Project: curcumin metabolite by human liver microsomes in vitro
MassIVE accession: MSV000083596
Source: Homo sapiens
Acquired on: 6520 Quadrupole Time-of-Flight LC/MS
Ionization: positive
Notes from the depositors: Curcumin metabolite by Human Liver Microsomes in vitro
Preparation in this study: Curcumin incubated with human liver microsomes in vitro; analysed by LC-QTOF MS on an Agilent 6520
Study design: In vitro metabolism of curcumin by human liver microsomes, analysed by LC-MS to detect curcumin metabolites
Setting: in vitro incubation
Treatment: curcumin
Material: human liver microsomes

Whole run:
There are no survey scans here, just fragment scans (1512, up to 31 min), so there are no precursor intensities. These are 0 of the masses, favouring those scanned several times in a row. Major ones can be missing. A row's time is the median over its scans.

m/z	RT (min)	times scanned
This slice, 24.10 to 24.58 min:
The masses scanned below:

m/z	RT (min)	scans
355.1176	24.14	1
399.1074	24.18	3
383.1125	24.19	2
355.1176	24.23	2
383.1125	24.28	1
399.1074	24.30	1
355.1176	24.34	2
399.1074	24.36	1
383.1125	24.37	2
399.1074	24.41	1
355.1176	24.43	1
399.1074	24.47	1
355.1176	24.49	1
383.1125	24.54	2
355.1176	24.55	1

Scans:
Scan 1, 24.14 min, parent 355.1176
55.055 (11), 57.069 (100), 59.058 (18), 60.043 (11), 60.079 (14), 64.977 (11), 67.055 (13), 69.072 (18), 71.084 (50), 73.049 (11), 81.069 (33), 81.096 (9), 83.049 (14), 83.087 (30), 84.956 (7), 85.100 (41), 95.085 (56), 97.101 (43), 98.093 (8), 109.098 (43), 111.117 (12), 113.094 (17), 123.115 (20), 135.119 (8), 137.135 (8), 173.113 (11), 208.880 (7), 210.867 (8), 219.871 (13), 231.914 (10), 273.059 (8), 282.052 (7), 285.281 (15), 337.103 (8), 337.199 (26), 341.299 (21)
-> Best ion formula, uncertain: C20H19O6+.

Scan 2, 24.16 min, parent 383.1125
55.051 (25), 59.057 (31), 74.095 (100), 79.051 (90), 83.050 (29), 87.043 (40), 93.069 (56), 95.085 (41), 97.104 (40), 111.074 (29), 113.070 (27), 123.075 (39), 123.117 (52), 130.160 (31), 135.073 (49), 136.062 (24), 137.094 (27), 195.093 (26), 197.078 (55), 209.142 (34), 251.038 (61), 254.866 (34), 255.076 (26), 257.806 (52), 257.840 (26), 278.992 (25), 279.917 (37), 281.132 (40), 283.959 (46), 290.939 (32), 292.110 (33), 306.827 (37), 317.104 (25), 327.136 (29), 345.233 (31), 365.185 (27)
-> Best ion formula, uncertain: C21H19O7+. Much of the strong signal is not assigned to this ion.

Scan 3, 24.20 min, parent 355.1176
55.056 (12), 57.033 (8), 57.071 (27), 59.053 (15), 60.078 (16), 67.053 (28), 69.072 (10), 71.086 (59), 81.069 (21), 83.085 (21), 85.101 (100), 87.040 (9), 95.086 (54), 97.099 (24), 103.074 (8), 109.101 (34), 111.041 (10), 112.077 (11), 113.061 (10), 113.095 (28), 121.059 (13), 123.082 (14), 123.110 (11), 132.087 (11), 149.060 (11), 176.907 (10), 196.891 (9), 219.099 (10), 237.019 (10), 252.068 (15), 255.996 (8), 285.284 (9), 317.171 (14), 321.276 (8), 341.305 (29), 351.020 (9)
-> Best ion formula, uncertain: C20H19O6+.

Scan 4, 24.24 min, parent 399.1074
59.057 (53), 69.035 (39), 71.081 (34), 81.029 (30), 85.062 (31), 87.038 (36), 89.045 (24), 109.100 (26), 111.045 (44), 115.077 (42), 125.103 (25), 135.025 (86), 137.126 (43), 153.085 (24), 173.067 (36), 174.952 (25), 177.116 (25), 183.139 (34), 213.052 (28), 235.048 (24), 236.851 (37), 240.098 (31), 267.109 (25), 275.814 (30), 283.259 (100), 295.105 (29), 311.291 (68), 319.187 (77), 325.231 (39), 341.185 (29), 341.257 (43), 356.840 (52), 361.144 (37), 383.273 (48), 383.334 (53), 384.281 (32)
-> Low-mass fragments fit 111.045 C6H7O2+, 109.100 C8H13+. No confident formula. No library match.

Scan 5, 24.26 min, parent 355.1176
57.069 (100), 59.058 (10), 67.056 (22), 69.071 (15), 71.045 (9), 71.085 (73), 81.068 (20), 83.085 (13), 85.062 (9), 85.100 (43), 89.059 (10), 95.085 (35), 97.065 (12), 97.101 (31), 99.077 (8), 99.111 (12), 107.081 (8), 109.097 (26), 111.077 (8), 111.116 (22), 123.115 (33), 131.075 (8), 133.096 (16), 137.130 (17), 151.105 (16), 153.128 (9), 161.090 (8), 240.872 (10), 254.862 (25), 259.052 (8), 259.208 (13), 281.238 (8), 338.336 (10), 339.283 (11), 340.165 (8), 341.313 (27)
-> Best ion formula, uncertain: C20H19O6+.

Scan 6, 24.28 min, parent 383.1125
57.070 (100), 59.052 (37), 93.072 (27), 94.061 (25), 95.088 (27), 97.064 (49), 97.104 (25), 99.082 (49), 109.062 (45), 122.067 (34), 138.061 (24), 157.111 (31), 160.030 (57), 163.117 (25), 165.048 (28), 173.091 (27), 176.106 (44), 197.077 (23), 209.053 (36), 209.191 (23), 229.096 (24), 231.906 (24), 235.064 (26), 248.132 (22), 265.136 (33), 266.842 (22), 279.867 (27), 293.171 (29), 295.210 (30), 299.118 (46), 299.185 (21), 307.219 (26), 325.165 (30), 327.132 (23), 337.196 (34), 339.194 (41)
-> Low-mass fragments fit 173.091 C7H13N2O3+, 57.070 C4H9+. No confident formula. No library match.

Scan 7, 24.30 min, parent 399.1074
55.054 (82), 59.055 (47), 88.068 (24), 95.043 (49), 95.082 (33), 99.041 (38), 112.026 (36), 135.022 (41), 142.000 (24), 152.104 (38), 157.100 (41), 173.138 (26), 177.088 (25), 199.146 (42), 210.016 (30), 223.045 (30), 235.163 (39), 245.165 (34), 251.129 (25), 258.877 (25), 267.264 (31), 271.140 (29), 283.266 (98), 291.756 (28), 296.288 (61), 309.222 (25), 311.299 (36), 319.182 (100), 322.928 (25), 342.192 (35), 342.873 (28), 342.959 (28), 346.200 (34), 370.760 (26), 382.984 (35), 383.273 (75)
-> Low-mass fragments fit 157.100 C12H13+, 55.054 C4H7+. No confident formula. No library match.

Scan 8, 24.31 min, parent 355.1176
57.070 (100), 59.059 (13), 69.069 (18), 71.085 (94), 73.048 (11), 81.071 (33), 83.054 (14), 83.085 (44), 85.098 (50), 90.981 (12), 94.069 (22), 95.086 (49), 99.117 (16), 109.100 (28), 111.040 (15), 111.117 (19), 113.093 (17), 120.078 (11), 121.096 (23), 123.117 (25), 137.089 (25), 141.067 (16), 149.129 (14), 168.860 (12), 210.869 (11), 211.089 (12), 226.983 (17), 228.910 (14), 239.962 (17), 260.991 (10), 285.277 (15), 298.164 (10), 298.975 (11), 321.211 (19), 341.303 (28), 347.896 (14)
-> Best ion formula, uncertain: C20H19O6+.

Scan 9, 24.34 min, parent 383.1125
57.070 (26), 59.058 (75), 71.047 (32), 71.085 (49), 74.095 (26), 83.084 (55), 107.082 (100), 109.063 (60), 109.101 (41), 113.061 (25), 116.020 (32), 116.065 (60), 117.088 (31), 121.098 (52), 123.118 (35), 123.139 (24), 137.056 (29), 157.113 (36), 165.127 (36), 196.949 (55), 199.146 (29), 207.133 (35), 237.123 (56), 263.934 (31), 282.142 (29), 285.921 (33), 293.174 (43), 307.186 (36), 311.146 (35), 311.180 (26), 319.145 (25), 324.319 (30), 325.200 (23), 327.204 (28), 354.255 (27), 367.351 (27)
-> Low-mass fragments fit 165.127 C11H17O+, 109.101 C8H13+, 71.085 C5H11+, 57.070 C4H9+. No confident formula. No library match.

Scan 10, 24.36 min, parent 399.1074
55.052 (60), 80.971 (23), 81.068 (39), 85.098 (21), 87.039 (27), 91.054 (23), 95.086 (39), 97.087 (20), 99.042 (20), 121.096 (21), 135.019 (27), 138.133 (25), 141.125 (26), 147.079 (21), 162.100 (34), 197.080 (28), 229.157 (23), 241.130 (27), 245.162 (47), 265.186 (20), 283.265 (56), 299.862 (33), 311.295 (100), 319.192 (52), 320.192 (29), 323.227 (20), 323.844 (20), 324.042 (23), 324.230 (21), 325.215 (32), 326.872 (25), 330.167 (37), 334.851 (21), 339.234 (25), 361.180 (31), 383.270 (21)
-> Low-mass fragments fit 121.096 C4H13N2O2+, 95.086 C7H11+, 91.054 C7H7+. Often a marker: 91.054 (benzyl or tropylium); isomers are possible. No confident formula. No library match.

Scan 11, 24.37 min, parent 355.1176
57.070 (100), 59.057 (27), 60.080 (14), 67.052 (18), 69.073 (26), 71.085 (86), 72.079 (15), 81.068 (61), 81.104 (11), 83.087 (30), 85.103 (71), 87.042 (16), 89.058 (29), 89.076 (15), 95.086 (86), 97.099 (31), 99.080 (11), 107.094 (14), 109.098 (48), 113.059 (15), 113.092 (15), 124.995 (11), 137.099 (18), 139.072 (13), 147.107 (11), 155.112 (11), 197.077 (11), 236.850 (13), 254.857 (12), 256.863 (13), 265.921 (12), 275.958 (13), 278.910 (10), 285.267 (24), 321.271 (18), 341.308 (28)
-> Best ion formula, uncertain: C20H19O6+. Much of the strong signal is not assigned to this ion.

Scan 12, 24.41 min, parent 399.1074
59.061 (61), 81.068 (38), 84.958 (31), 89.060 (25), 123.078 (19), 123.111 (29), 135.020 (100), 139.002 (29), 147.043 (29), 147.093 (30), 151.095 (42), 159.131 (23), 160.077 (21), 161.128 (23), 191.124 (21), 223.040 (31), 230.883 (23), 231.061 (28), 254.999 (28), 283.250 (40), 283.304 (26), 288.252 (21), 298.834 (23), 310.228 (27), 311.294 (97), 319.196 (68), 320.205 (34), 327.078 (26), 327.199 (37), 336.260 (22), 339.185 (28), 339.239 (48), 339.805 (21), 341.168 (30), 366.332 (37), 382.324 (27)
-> Low-mass fragments fit 89.060 C4H9O2+, 59.061 C2H7N2+. Often a marker: 89.060 (polyethylene glycol unit); isomers are possible. No confident formula. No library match.

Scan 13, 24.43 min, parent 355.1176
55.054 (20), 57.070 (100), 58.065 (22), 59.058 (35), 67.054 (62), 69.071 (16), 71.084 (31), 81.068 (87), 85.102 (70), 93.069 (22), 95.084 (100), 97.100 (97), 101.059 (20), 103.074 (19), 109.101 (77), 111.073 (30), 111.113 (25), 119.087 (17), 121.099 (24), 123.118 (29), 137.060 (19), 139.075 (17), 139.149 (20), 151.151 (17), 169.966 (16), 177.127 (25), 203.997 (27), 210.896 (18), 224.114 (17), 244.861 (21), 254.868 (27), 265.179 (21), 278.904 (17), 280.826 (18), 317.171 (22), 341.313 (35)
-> Best ion formula, uncertain: C20H19O6+. Much of the strong signal is not assigned to this ion.

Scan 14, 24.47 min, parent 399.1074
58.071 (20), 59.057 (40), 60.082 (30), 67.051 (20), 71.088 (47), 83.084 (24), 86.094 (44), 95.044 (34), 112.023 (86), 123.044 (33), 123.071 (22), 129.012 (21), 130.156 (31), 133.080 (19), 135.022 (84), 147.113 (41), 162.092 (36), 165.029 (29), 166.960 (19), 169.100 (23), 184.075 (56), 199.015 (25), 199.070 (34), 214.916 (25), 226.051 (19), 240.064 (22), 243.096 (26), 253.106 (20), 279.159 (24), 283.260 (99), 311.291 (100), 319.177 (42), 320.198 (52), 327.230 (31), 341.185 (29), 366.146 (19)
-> Low-mass fragments fit 169.100 C13H13+, 123.044 C7H7O2+, 60.082 C3H10N+. No confident formula. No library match.

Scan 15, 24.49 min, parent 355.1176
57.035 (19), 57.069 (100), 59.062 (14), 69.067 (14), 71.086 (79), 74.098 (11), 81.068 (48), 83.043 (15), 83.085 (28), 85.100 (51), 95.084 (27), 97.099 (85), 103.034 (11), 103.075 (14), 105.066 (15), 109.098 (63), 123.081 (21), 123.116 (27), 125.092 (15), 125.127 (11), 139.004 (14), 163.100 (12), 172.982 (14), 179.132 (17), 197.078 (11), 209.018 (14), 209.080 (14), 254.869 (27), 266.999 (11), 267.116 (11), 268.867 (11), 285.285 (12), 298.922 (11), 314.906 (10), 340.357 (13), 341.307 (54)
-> Best ion formula, uncertain: C20H19O6+. A better scan would help confirm this. Much of the strong signal is not assigned to this ion.

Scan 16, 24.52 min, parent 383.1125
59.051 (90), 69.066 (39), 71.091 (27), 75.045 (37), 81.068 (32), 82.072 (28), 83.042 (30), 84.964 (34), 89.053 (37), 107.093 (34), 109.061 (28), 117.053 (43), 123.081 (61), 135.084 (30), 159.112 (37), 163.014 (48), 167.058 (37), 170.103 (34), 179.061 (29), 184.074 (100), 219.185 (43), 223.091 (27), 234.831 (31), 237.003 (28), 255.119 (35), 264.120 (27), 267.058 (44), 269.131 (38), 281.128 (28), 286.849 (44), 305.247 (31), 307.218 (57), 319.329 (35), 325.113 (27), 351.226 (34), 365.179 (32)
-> Low-mass fragments fit 170.103 C6H12N5O+, 123.081 C8H11O+, 117.053 C5H9O3+. No confident formula. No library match.

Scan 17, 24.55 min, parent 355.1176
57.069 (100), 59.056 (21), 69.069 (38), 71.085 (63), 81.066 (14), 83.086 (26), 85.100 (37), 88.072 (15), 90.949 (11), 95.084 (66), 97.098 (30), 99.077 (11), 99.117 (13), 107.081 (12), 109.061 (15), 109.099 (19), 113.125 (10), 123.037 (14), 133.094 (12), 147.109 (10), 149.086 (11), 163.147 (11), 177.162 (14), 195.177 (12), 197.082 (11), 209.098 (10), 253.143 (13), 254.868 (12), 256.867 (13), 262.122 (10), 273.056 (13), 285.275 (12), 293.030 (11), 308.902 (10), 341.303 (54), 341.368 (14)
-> Best ion formula, uncertain: C20H19O6+. A better scan would help confirm this.

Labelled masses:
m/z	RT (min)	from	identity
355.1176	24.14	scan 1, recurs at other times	tentatively C20H19O6+ (perhaps background, or a peak's tail)
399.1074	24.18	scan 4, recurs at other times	unlabelled (perhaps background, or a peak's tail)
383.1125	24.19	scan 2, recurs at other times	tentatively C21H19O7+ (the spectrum may be mixed) (perhaps background, or a peak's tail)
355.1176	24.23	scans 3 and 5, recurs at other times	tentatively C20H19O6+ (perhaps background, or a peak's tail)
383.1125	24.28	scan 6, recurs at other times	unlabelled (perhaps background, or a peak's tail)
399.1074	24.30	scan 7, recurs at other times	unlabelled (perhaps background, or a peak's tail)
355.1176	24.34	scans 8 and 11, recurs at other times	tentatively C20H19O6+ (perhaps background, or a peak's tail)
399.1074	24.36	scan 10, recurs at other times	unlabelled (perhaps background, or a peak's tail)
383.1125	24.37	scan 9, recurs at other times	unlabelled (perhaps background, or a peak's tail)
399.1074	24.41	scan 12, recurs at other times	unlabelled (perhaps background, or a peak's tail)
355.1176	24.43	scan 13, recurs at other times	tentatively C20H19O6+ (the spectrum may be mixed) (perhaps background, or a peak's tail)
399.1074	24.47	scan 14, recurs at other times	unlabelled (perhaps background, or a peak's tail)
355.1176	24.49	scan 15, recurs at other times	tentatively C20H19O6+ (the spectrum may be mixed) (perhaps background, or a peak's tail)
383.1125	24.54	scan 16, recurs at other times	unlabelled (perhaps background, or a peak's tail)
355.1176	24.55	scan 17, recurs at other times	tentatively C20H19O6+ (perhaps background, or a peak's tail)